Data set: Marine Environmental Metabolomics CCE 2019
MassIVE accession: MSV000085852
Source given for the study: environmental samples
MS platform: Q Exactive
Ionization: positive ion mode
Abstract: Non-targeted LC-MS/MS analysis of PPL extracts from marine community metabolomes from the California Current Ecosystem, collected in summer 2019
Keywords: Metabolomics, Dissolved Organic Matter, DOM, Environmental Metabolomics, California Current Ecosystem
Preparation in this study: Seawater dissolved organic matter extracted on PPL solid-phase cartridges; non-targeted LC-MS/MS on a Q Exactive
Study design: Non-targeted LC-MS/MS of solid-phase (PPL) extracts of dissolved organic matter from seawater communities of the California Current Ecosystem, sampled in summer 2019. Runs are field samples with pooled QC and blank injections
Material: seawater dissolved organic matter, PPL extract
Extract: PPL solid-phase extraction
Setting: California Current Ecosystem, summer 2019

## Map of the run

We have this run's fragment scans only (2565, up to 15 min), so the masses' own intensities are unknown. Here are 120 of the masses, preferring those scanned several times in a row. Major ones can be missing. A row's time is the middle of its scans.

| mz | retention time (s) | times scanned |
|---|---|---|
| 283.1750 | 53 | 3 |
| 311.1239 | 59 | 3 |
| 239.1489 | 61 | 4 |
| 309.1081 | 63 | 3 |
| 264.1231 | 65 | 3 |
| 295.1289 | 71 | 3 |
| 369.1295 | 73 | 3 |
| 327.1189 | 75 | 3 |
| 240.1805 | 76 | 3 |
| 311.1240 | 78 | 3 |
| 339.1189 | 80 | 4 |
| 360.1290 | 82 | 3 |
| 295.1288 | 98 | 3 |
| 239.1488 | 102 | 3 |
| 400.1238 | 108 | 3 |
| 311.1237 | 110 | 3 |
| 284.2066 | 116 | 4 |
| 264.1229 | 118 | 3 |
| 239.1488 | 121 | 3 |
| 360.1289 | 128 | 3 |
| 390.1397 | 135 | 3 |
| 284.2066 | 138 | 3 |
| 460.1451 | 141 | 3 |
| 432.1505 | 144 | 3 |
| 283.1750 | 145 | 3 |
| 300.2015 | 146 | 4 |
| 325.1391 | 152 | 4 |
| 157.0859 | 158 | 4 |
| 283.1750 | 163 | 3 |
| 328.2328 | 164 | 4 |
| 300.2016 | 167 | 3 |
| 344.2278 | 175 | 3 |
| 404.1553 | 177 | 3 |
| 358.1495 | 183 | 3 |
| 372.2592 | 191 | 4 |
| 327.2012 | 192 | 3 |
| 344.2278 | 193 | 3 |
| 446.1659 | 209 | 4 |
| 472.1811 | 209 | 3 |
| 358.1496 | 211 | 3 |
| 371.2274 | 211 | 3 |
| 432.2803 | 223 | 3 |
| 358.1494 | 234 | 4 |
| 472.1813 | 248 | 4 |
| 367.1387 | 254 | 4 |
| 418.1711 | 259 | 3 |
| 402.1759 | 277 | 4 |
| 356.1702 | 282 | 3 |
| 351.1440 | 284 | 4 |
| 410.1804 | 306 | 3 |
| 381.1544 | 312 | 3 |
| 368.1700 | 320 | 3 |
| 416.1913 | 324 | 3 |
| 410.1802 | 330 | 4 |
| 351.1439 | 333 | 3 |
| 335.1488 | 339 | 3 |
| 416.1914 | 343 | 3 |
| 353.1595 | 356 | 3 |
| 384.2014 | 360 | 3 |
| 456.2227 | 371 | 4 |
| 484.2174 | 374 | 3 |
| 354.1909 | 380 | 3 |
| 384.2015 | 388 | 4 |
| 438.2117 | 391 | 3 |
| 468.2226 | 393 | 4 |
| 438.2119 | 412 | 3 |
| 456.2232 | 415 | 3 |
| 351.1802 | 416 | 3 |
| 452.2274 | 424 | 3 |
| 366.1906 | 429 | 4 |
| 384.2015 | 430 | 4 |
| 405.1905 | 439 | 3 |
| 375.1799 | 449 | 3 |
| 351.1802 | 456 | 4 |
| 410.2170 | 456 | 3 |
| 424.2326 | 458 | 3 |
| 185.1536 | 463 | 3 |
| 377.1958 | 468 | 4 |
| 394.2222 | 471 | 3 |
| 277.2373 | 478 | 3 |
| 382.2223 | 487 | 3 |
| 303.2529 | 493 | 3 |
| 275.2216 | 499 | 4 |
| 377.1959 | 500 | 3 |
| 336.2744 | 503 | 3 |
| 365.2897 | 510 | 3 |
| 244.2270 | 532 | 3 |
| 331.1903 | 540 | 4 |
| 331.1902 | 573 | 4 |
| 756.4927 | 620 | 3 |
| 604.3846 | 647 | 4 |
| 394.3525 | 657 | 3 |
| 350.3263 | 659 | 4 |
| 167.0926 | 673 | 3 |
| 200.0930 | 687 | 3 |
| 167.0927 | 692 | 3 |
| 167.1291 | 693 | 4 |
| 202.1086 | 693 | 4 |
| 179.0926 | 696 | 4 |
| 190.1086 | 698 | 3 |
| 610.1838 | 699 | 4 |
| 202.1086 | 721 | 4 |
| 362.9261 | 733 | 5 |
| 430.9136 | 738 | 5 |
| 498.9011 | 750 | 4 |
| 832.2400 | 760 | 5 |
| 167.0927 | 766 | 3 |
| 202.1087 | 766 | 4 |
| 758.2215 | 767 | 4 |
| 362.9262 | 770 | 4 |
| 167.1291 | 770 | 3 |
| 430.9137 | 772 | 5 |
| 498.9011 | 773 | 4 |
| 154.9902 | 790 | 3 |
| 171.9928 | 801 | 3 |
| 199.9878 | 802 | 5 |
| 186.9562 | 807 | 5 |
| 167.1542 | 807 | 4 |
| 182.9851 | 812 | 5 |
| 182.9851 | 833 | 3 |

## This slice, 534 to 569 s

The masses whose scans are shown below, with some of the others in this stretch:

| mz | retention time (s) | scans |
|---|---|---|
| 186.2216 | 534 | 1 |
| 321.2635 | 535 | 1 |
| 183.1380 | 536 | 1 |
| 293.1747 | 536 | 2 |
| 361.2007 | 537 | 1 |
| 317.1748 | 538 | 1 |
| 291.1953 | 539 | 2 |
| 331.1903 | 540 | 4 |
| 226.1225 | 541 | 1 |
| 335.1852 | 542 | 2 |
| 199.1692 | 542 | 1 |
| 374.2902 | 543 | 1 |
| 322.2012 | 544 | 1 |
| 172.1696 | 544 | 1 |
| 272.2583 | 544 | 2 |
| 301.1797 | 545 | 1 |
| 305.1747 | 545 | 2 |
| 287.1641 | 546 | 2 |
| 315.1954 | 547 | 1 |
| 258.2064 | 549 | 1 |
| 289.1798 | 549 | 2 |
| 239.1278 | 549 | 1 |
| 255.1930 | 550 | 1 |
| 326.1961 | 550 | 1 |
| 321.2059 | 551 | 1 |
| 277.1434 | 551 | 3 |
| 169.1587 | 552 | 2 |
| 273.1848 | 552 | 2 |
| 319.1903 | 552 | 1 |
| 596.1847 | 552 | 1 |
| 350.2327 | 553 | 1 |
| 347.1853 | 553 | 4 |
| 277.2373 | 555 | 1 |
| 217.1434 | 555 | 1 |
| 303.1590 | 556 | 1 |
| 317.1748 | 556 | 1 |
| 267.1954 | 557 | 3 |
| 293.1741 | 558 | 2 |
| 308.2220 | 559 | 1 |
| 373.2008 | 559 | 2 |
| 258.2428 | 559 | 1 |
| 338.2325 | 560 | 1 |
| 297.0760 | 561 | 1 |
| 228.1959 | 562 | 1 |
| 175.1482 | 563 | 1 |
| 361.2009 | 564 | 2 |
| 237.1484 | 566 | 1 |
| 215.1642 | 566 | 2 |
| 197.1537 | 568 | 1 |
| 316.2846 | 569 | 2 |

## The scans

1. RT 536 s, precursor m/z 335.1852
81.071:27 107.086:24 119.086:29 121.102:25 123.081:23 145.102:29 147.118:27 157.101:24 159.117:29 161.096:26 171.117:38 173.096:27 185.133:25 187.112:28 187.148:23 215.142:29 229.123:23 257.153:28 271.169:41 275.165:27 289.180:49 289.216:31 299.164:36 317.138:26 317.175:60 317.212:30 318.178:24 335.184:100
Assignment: The ion is C19H27O5+.
Peaks: 335.184: C19H27O5+ (precursor) | 317.175: C19H25O4+ (H2O lost) | 299.164: C19H23O3+ (2 H2O lost) | 289.180: C18H25O3+ (CH2O2 lost) | 275.165: C17H23O3+ (C2H4O2 lost) | 271.169: C18H23O2+ (CH2O2 + H2O lost) | 229.123: C15H17O2+ (C4H10O3 lost) | 187.148: C14H19+ (C5H8O5 lost) | 187.112: C13H15O+ (C6H12O4 lost) | 185.133: C14H17+ (C5H10O5 lost) | 173.096: C12H13O+ (C7H14O4 lost) | 171.117: C13H15+ (C6H12O5 lost) | 161.096: C11H13O+ (C8H14O4 lost) | 159.117: C12H15+ (C7H12O5 lost) | 157.101: C12H13+ (C7H14O5 lost) | 147.118: C11H15+ (C8H12O5 lost) | 145.102: C11H13+ (C8H14O5 lost) | 123.081: C8H11O+ | 121.102: C9H13+ | 119.086: C9H11+ | 107.086: C8H11+ | 81.071: C6H9+

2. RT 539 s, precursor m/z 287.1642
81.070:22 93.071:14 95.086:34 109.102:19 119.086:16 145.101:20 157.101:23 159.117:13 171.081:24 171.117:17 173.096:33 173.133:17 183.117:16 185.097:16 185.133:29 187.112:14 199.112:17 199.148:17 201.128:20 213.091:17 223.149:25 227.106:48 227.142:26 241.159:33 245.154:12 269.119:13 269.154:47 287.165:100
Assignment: The ion is C18H23O3+.
Peaks: 287.165: C18H23O3+ (precursor) | 269.154: C18H21O2+ (H2O lost) | 245.154: C16H21O2+ (C2H2O lost) | 241.159: C17H21O+ (CH2O2 lost) | 227.106: C15H15O2+ (C3H8O lost) | 223.149: C17H19+ (CH2O2 + H2O lost) | 213.091: C14H13O2+ (C4H10O lost) | 201.128: C14H17O+ (C4H6O2 lost) | 199.148: C15H19+ (C3H4O3 lost) | 199.112: C14H15O+ (C4H8O2 lost) | 187.112: C13H15O+ (C5H8O2 lost) | 185.133: C14H17+ (C4H6O3 lost) | 185.097: C13H13O+ (C5H10O2 lost) | 183.117: C14H15+ (C4H8O3 lost) | 173.133: C13H17+ (C5H6O3 lost) | 173.096: C12H13O+ (C6H10O2 lost) | 171.117: C13H15+ (C5H8O3 lost) | 171.081: C12H11O+ (C6H12O2 lost) | 159.117: C12H15+ (C6H8O3 lost) | 157.101: C12H13+ (C6H10O3 lost) | 145.101: C11H13+ (C7H10O3 lost) | 119.086: C9H11+ (C9H12O3 lost) | 109.102: C8H13+ (C10H10O3 lost) | 95.086: C7H11+ (C11H12O3 lost) | 93.071: C7H9+ (C11H14O3 lost) | 81.070: C6H9+

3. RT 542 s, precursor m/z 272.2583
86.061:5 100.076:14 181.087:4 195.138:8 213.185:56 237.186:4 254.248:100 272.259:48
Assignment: The ion is C16H34NO2+.
Peaks: 272.259: C16H34NO2+ (precursor) | 254.248: C16H32NO+ (H2O lost) | 213.185: C13H25O2+ (C3H9N lost) | 100.076: C5H10NO+ (C11H24O lost) | 86.061: C4H8NO+ (C12H26O lost)

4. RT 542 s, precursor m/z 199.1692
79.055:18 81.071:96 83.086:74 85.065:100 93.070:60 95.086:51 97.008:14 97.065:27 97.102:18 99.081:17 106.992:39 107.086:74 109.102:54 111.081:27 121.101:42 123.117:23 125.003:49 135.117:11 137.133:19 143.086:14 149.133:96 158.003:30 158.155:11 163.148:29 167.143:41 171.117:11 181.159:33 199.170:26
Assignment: The ion is C12H23O2+.
Peaks: 199.170: C12H23O2+ (precursor) | 181.159: C12H21O+ (H2O lost) | 167.143: C11H19O+ (CH4O lost) | 163.148: C12H19+ (2 H2O lost) | 149.133: C11H17+ | 137.133: C10H17+ (C2H6O2 lost) | 135.117: C10H15+ | 123.117: C9H15+ (C3H8O2 lost) | 121.101: C9H13+ | 111.081: C7H11O+ (C5H12O lost) | 109.102: C8H13+ (C4H10O2 lost) | 107.086: C8H11+ | 99.081: C6H11O+ (C6H12O lost) | 97.102: C7H13+ (C5H10O2 lost) | 97.065: C6H9O+ (C6H14O lost) | 95.086: C7H11+ (C5H12O2 lost) | 93.070: C7H9+ | 85.065: C5H9O+ (C7H14O lost) | 83.086: C6H11+ (C6H12O2 lost) | 81.071: C6H9+ (C6H14O2 lost) | 79.055: C6H7+

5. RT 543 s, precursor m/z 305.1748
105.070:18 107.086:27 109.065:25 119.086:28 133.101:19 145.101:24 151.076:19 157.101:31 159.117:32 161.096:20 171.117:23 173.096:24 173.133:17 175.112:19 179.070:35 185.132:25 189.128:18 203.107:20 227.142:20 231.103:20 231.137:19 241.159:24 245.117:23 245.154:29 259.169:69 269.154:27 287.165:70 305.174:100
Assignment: The ion is C18H25O4+.
Peaks: 305.174: C18H25O4+ (precursor) | 287.165: C18H23O3+ (H2O lost) | 269.154: C18H21O2+ (2 H2O lost) | 259.169: C17H23O2+ (CH2O2 lost) | 245.154: C16H21O2+ (C2H4O2 lost) | 245.117: C15H17O3+ (C3H8O lost) | 241.159: C17H21O+ (CH2O2 + H2O lost) | 231.103: C14H15O3+ (C4H10O lost) | 203.107: C13H15O2+ (C5H10O2 lost) | 189.128: C13H17O+ (C5H8O3 lost) | 185.132: C14H17+ (C4H8O4 lost) | 179.070: C10H11O3+ (C8H14O lost) | 175.112: C12H15O+ (C6H10O3 lost) | 173.133: C13H17+ (C5H8O4 lost) | 173.096: C12H13O+ (C6H12O3 lost) | 171.117: C13H15+ (C5H10O4 lost) | 161.096: C11H13O+ (C7H12O3 lost) | 159.117: C12H15+ (C6H10O4 lost) | 157.101: C12H13+ (C6H12O4 lost) | 151.076: C9H11O2+ (C9H14O2 lost) | 145.101: C11H13+ (C7H12O4 lost) | 133.101: C10H13+ (C8H12O4 lost) | 119.086: C9H11+ (C9H14O4 lost) | 109.065: C7H9O+ (C11H16O3 lost) | 107.086: C8H11+ (C10H14O4 lost) | 105.070: C8H9+

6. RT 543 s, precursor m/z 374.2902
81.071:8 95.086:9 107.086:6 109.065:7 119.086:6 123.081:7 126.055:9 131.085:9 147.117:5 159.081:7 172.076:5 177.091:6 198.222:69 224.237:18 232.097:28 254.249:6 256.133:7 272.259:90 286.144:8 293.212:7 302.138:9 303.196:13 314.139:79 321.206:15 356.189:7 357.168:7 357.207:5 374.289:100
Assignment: Tentative composition C20H40NO5+.
Peaks: 374.289: C20H40NO5+ (precursor) | 293.212: C18H29O3+ | 272.259: C16H34NO2+ (C4H6O3 lost) | 254.249: C16H32NO+ (C4H8O4 lost) | 198.222: C13H28N+ (C7H12O5 lost) | 177.091: C11H13O2+ | 159.081: C11H11O+ | 147.117: C11H15+ | 131.085: C10H11+ | 126.055: C6H8NO2+ | 123.081: C8H11O+ | 119.086: C9H11+ | 109.065: C7H9O+ | 107.086: C8H11+ | 95.086: C7H11+ | 81.071: C6H9+

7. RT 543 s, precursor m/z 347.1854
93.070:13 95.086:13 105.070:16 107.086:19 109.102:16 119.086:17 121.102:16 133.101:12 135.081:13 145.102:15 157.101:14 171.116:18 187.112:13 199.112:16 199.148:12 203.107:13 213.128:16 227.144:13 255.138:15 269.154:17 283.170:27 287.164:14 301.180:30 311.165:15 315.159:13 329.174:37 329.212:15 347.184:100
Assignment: The ion is C20H27O5+.
Peaks: 347.184: C20H27O5+ (precursor) | 311.165: C20H23O3+ (2 H2O lost) | 287.164: C18H23O3+ (C2H4O2 lost) | 283.170: C19H23O2+ (CH2O2 + H2O lost) | 269.154: C18H21O2+ (C2H6O3 lost) | 255.138: C17H19O2+ (C3H8O3 lost) | 227.144: C16H19O+ (C4H8O4 lost) | 213.128: C15H17O+ (C5H10O4 lost) | 203.107: C13H15O2+ (C7H12O3 lost) | 199.148: C15H19+ (C5H8O5 lost) | 199.112: C14H15O+ (C6H12O4 lost) | 187.112: C13H15O+ (C7H12O4 lost) | 157.101: C12H13+ (C8H14O5 lost) | 145.102: C11H13+ | 135.081: C9H11O+ | 133.101: C10H13+ | 121.102: C9H13+ | 119.086: C9H11+ | 109.102: C8H13+ | 107.086: C8H11+ | 105.070: C8H9+ | 95.086: C7H11+ | 93.070: C7H9+

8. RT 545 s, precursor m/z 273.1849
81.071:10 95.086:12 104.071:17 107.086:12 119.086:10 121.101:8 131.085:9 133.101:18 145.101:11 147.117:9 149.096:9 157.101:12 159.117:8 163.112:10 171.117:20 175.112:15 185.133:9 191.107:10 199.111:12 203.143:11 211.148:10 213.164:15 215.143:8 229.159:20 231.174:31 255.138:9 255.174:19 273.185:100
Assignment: The ion is C18H25O2+.
Peaks: 273.185: C18H25O2+ (precursor) | 231.174: C16H23O+ (C2H2O lost) | 229.159: C16H21O+ (C2H4O lost) | 215.143: C15H19O+ (C3H6O lost) | 213.164: C16H21+ (C2H4O2 lost) | 211.148: C16H19+ (C2H6O2 lost) | 203.143: C14H19O+ (C4H6O lost) | 191.107: C12H15O2+ (C6H10 lost) | 185.133: C14H17+ (C4H8O2 lost) | 175.112: C12H15O+ (C6H10O lost) | 171.117: C13H15+ (C5H10O2 lost) | 163.112: C11H15O+ (C7H10O lost) | 159.117: C12H15+ (C6H10O2 lost) | 157.101: C12H13+ (C6H12O2 lost) | 149.096: C10H13O+ (C8H12O lost) | 147.117: C11H15+ (C7H10O2 lost) | 145.101: C11H13+ (C7H12O2 lost) | 133.101: C10H13+ (C8H12O2 lost) | 131.085: C10H11+ (C8H14O2 lost) | 121.101: C9H13+ (C9H12O2 lost) | 119.086: C9H11+ (C9H14O2 lost) | 107.086: C8H11+ (C10H14O2 lost) | 95.086: C7H11+ (C11H14O2 lost) | 81.071: C6H9+ (C12H16O2 lost)

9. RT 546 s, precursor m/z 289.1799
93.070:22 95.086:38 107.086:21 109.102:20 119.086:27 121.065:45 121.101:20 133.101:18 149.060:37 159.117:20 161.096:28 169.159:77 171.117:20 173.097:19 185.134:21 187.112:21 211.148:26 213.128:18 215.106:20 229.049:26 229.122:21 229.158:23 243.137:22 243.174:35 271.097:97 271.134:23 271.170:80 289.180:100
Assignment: The ion is C18H25O3+.
Peaks: 289.180: C18H25O3+ (precursor) | 271.170: C18H23O2+ (H2O lost) | 243.174: C17H23O+ (CH2O2 lost) | 229.122: C15H17O2+ (C3H8O lost) | 213.128: C15H17O+ (C3H8O2 lost) | 211.148: C16H19+ (C2H6O3 lost) | 187.112: C13H15O+ (C5H10O2 lost) | 185.134: C14H17+ (C4H8O3 lost) | 173.097: C12H13O+ (C6H12O2 lost) | 171.117: C13H15+ (C5H10O3 lost) | 169.159: C11H21O+ (C7H4O2 lost) | 161.096: C11H13O+ (C7H12O2 lost) | 159.117: C12H15+ (C6H10O3 lost) | 149.060: C9H9O2+ (C9H16O lost) | 133.101: C10H13+ (C8H12O3 lost) | 121.101: C9H13+ (C9H12O3 lost) | 121.065: C8H9O+ (C10H16O2 lost) | 119.086: C9H11+ (C9H14O3 lost) | 109.102: C8H13+ (C10H12O3 lost) | 107.086: C8H11+ (C10H14O3 lost) | 95.086: C7H11+ (C11H14O3 lost) | 93.070: C7H9+ (C11H16O3 lost)

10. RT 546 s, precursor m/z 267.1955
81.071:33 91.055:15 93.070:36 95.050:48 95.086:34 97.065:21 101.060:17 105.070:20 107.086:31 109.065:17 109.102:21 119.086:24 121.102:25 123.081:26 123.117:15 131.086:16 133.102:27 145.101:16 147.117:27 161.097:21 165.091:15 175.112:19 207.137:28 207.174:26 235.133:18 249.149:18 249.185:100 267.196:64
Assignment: Ion C16H27O3+, likely [M+H]+ of C16H26O3; structure open.
Ranked candidates for C16H26O3 [M+H]+: 9-(5-propylfuran-2-yl)nonanoic acid, CCCc1ccc(CCCCCCCCC(=O)O)o1 0.23 | 5-Butyl-2-furanoctanoic acid, CCCCc1ccc(CCCCCCCC(=O)O)o1 0.13 | not listed 0.64
Peaks: 267.196: C16H27O3+ (precursor) | 249.185: C16H25O2+ (H2O lost) | 207.174: C14H23O+ (C2H4O2 lost) | 165.091: C10H13O2+ (C6H14O lost) | 147.117: C11H15+ (C5H12O3 lost) | 145.101: C11H13+ | 133.102: C10H13+ (C6H14O3 lost) | 131.086: C10H11+ | 123.117: C9H15+ (C7H12O3 lost) | 123.081: C8H11O+ (C8H16O2 lost) | 121.102: C9H13+ (C7H14O3 lost) | 119.086: C9H11+ (C7H16O3 lost) | 109.102: C8H13+ (C8H14O3 lost) | 109.065: C7H9O+ (C9H18O2 lost) | 107.086: C8H11+ (C8H16O3 lost) | 105.070: C8H9+ (C8H18O3 lost) | 101.060: C5H9O2+ (C11H18O lost) | 97.065: C6H9O+ (C10H18O2 lost) | 95.086: C7H11+ (C9H16O3 lost) | 95.050: C6H7O+ (C10H20O2 lost) | 93.070: C7H9+ (C9H18O3 lost) | 91.055: C7H7+ (C9H20O3 lost) | 81.071: C6H9+ (C10H18O3 lost)

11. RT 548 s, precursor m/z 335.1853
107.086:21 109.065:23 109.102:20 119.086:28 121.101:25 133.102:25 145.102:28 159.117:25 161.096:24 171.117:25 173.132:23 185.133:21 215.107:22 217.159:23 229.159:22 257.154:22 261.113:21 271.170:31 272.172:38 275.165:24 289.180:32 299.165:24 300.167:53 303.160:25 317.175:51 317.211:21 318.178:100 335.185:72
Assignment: The ion is C19H27O5+.
Peaks: 335.185: C19H27O5+ (precursor) | 317.175: C19H25O4+ (H2O lost) | 303.160: C18H23O4+ (CH4O lost) | 299.165: C19H23O3+ (2 H2O lost) | 289.180: C18H25O3+ (CH2O2 lost) | 275.165: C17H23O3+ (C2H4O2 lost) | 271.170: C18H23O2+ (CH2O2 + H2O lost) | 261.113: C15H17O4+ (C4H10O lost) | 257.154: C17H21O2+ (C2H6O3 lost) | 229.159: C16H21O+ (C3H6O4 lost) | 217.159: C15H21O+ (C4H6O4 lost) | 215.107: C14H15O2+ (C5H12O3 lost) | 185.133: C14H17+ (C5H10O5 lost) | 173.132: C13H17+ (C6H10O5 lost) | 171.117: C13H15+ (C6H12O5 lost) | 161.096: C11H13O+ (C8H14O4 lost) | 159.117: C12H15+ (C7H12O5 lost) | 145.102: C11H13+ (C8H14O5 lost) | 133.102: C10H13+ | 121.101: C9H13+ | 119.086: C9H11+ | 109.102: C8H13+ | 109.065: C7H9O+ | 107.086: C8H11+

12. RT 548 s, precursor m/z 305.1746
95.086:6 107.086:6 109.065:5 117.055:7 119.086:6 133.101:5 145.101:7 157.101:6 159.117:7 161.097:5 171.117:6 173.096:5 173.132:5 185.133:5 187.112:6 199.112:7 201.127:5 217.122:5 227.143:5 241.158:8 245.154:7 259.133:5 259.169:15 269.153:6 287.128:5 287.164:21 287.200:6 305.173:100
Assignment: Mass differences fit CH2O2 to 259.169, C2H4O2 to 245.154, CH2O2 + H2O to 241.158, C6H10O4 to 159.117. Low-mass fragments fit 171.117 C13H15+, 157.101 C12H13+, 133.101 C10H13+, 119.086 C9H11+, 117.055 C5H9O3+, 109.065 C7H9O+, 107.086 C8H11+, 95.086 C7H11+. No formula scored well. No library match.

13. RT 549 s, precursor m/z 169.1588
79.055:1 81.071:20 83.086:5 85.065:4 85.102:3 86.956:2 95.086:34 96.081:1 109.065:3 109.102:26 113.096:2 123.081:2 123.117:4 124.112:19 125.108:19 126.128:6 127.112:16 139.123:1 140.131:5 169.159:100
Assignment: Ion C11H21O+, likely [M+H]+ of C11H20O; structure open.
Peaks: 169.159: C11H21O+ (precursor) | 127.112: C8H15O+ (C3H6 lost) | 123.117: C9H15+ (C2H6O lost) | 113.096: C7H13O+ (C4H8 lost) | 109.102: C8H13+ (C3H8O lost) | 95.086: C7H11+ (C4H10O lost) | 85.102: C6H13+ (C5H8O lost) | 85.065: C5H9O+ (C6H12 lost) | 83.086: C6H11+ (C5H10O lost) | 81.071: C6H9+ (C5H12O lost) | 79.055: C6H7+

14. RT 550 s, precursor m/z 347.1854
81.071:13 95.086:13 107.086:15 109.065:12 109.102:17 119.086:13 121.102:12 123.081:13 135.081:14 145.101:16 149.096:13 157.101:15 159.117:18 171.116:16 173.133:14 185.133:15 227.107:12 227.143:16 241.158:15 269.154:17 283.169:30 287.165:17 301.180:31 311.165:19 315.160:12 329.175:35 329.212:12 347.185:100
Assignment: The ion is C20H27O5+.
Peaks: 347.185: C20H27O5+ (precursor) | 315.160: C19H23O4+ (CH4O lost) | 311.165: C20H23O3+ (2 H2O lost) | 287.165: C18H23O3+ (C2H4O2 lost) | 283.169: C19H23O2+ (CH2O2 + H2O lost) | 269.154: C18H21O2+ (C2H6O3 lost) | 227.143: C16H19O+ (C4H8O4 lost) | 227.107: C15H15O2+ (C5H12O3 lost) | 185.133: C14H17+ (C6H10O5 lost) | 173.133: C13H17+ (C7H10O5 lost) | 159.117: C12H15+ (C8H12O5 lost) | 157.101: C12H13+ (C8H14O5 lost) | 149.096: C10H13O+ (C10H14O4 lost) | 145.101: C11H13+ | 135.081: C9H11O+ | 123.081: C8H11O+ | 121.102: C9H13+ | 119.086: C9H11+ | 109.102: C8H13+ | 109.065: C7H9O+ | 107.086: C8H11+ | 95.086: C7H11+ | 81.071: C6H9+

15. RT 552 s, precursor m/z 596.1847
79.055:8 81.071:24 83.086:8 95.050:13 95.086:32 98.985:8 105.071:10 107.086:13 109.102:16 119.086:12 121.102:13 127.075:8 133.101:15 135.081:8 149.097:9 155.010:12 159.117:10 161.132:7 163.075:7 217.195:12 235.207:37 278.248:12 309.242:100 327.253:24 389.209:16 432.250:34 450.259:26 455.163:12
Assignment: Low-mass fragments fit 159.117 C12H15+, 149.097 C10H13O+, 133.101 C10H13+, 127.075 C7H11O2+, 121.102 C9H13+, 119.086 C9H11+, 109.102 C8H13+, 107.086 C8H11+, 95.086 C7H11+, 95.050 C6H7O+, 81.071 C6H9+, 79.055 C6H7+. No formula scored well. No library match.

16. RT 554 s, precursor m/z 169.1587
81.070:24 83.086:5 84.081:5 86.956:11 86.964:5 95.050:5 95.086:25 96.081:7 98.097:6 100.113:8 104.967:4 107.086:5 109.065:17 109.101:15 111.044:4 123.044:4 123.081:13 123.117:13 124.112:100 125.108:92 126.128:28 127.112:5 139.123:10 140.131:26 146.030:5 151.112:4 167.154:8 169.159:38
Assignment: Ion C11H21O+, likely [M+H]+ of C11H20O; structure open. Much of the strong signal is not assigned to this ion.

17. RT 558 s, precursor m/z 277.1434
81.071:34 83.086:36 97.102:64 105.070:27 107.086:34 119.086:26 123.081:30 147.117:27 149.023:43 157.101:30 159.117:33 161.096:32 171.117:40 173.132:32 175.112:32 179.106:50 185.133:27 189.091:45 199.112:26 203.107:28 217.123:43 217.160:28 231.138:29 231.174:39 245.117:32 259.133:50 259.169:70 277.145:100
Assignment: The ion is C16H21O4+.
Peaks: 277.145: C16H21O4+ (precursor) | 259.133: C16H19O3+ (H2O lost) | 231.138: C15H19O2+ (CH2O2 lost) | 217.123: C14H17O2+ (C2H4O2 lost) | 203.107: C13H15O2+ (C3H6O2 lost) | 199.112: C14H15O+ (C2H6O3 lost) | 189.091: C12H13O2+ (C4H8O2 lost) | 185.133: C14H17+ (C2H4O4 lost) | 175.112: C12H15O+ (C4H6O3 lost) | 173.132: C13H17+ (C3H4O4 lost) | 171.117: C13H15+ (C3H6O4 lost) | 161.096: C11H13O+ (C5H8O3 lost) | 159.117: C12H15+ (C4H6O4 lost) | 157.101: C12H13+ (C4H8O4 lost) | 149.023: C8H5O3+ (C8H16O lost) | 147.117: C11H15+ (C5H6O4 lost) | 123.081: C8H11O+ (C8H10O3 lost) | 119.086: C9H11+ (C7H10O4 lost) | 107.086: C8H11+ (C8H10O4 lost) | 105.070: C8H9+ (C8H12O4 lost) | 97.102: C7H13+ (C9H8O4 lost) | 83.086: C6H11+ (C10H10O4 lost) | 81.071: C6H9+ (C10H12O4 lost)

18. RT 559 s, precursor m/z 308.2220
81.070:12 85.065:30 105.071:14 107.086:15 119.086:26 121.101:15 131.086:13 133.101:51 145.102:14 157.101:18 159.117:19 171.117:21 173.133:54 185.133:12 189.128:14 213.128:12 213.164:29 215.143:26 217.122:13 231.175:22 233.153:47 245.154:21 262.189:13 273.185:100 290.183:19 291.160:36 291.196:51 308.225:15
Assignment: Ion C18H30NO3+, likely [M+NH4]+ of C18H26O3; structure open.
Peaks: 308.225: C18H30NO3+ (precursor) | 291.196: C18H27O3+ (NH3 lost) | 245.154: C16H21O2+ | 231.175: C16H23O+ (C2H7NO2 lost) | 215.143: C15H19O+ | 213.164: C16H21+ | 213.128: C15H17O+ | 189.128: C13H17O+ (C5H13NO2 lost) | 173.133: C13H17+ (C5H13NO3 lost) | 159.117: C12H15+ (C6H15NO3 lost) | 157.101: C12H13+ | 145.102: C11H13+ (C7H17NO3 lost) | 133.101: C10H13+ (C8H17NO3 lost) | 131.086: C10H11+ (C8H19NO3 lost) | 121.101: C9H13+ (C9H17NO3 lost) | 119.086: C9H11+ (C9H19NO3 lost) | 107.086: C8H11+ | 105.071: C8H9+ | 85.065: C5H9O+ | 81.070: C6H9+

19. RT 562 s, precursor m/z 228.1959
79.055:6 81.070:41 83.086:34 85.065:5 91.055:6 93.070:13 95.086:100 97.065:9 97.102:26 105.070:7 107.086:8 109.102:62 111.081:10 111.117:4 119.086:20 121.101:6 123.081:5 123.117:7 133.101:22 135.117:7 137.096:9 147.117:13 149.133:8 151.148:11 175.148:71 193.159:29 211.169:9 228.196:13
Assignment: The ion is C13H26NO2+. Class: Fatty Acyls.
Peaks: 228.196: C13H26NO2+ (precursor) | 211.169: C13H23O2+ (NH3 lost) | 193.159: C13H21O+ (H2O + NH3 lost) | 175.148: C13H19+ (2 H2O + NH3 lost) | 151.148: C11H19+ (C2H7NO2 lost) | 149.133: C11H17+ | 147.117: C11H15+ | 135.117: C10H15+ | 133.101: C10H13+ | 123.117: C9H15+ (C4H11NO2 lost) | 123.081: C8H11O+ | 121.101: C9H13+ | 119.086: C9H11+ | 111.117: C8H15+ (C5H11NO2 lost) | 111.081: C7H11O+ (C6H15NO lost) | 109.102: C8H13+ (C5H13NO2 lost) | 107.086: C8H11+ | 105.070: C8H9+ | 97.102: C7H13+ (C6H13NO2 lost) | 97.065: C6H9O+ (C7H17NO lost) | 95.086: C7H11+ (C6H15NO2 lost) | 93.070: C7H9+ | 91.055: C7H7+ | 85.065: C5H9O+ (C8H17NO lost) | 83.086: C6H11+ (C7H15NO2 lost) | 81.070: C6H9+ (C7H17NO2 lost) | 79.055: C6H7+

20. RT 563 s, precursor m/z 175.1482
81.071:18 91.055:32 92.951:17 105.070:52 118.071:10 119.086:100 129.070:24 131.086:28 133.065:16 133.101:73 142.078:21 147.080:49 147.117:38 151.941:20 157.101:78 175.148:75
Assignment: The ion is C13H19+. Possibly formed in the source.
Peaks: 175.148: C13H19+ (precursor) | 147.117: C11H15+ (C2H4 lost) | 133.101: C10H13+ (C3H6 lost) | 131.086: C10H11+ (C3H8 lost) | 119.086: C9H11+ (C4H8 lost) | 105.070: C8H9+ (C5H10 lost) | 91.055: C7H7+ (C6H12 lost) | 81.071: C6H9+ (C7H10 lost)

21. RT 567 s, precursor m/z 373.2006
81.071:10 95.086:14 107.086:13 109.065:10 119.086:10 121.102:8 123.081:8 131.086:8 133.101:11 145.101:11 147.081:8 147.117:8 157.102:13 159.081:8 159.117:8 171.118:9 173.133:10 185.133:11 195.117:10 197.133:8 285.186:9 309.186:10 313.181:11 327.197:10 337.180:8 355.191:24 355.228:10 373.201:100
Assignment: The ion is C22H29O5+.
Peaks: 373.201: C22H29O5+ (precursor) | 355.191: C22H27O4+ (H2O lost) | 327.197: C21H27O3+ (CH2O2 lost) | 313.181: C20H25O3+ (C2H4O2 lost) | 309.186: C21H25O2+ (CH2O2 + H2O lost) | 285.186: C19H25O2+ (C3H4O3 lost) | 197.133: C15H17+ (C7H12O5 lost) | 195.117: C15H15+ (C7H14O5 lost) | 185.133: C14H17+ (C8H12O5 lost) | 173.133: C13H17+ | 171.118: C13H15+ | 159.117: C12H15+ | 159.081: C11H11O+ | 157.102: C12H13+ | 147.117: C11H15+ | 147.081: C10H11O+ | 145.101: C11H13+ | 133.101: C10H13+ | 131.086: C10H11+ | 123.081: C8H11O+ | 121.102: C9H13+ | 119.086: C9H11+ | 109.065: C7H9O+ | 107.086: C8H11+ | 95.086: C7H11+ | 81.071: C6H9+

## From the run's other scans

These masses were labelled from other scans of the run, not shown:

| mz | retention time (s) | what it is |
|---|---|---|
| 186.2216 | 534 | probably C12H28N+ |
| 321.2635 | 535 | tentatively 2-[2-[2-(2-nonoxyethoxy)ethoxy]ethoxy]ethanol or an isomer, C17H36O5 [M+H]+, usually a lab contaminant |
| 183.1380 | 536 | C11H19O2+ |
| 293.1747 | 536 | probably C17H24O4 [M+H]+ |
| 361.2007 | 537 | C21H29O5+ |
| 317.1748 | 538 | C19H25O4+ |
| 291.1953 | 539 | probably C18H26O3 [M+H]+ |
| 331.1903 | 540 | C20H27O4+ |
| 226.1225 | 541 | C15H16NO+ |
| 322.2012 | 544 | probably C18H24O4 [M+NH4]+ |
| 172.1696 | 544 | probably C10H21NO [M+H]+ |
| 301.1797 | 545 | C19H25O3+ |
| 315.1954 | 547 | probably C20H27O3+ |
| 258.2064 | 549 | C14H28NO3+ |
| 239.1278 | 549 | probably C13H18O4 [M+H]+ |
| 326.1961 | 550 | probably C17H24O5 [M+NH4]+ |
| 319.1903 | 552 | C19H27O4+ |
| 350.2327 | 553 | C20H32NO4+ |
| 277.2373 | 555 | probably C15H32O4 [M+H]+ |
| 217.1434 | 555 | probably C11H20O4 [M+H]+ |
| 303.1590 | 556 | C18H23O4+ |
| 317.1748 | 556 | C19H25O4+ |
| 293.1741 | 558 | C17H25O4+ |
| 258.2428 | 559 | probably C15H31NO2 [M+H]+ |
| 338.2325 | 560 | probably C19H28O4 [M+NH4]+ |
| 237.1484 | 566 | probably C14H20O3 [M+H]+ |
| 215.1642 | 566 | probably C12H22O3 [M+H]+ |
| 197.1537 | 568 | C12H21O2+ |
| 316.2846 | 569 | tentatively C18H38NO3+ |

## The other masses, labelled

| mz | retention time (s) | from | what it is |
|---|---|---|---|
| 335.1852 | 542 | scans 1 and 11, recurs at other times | C19H27O5+ (perhaps background, or a peak's tail) |
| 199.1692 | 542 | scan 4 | C12H23O2+ |
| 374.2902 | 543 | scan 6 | tentatively C20H40NO5+ |
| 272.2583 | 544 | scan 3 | C16H34NO2+ |
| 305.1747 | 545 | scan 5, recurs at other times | C18H25O4+ (perhaps background, or a peak's tail) |
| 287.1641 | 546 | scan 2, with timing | probably [M+H-H2O]+ of the molecule that gives 322.2012 (C18H24O4) |
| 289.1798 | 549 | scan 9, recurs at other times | C18H25O3+ (perhaps background, or a peak's tail) |
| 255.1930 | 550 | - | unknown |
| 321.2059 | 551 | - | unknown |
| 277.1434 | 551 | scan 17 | C16H21O4+ |
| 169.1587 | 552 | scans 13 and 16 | probably C11H20O [M+H]+ |
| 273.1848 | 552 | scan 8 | C18H25O2+ |
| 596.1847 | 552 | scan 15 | unknown |
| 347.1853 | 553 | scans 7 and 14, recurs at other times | C20H27O5+ (perhaps background, or a peak's tail) |
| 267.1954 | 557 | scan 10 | probably C16H26O3 [M+H]+ |
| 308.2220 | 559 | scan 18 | probably C18H26O3 [M+NH4]+ |
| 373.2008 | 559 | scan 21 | C22H29O5+ |
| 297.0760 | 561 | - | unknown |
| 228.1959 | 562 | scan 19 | C13H26NO2+ |
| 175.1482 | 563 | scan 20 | C13H19+ |
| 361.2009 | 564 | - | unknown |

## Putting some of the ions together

- At 544 s, 2 masses probably come from one molecule, C18H24O4: 322.2012 [M+NH4]+ and 287.1641 [M+H-H2O]+.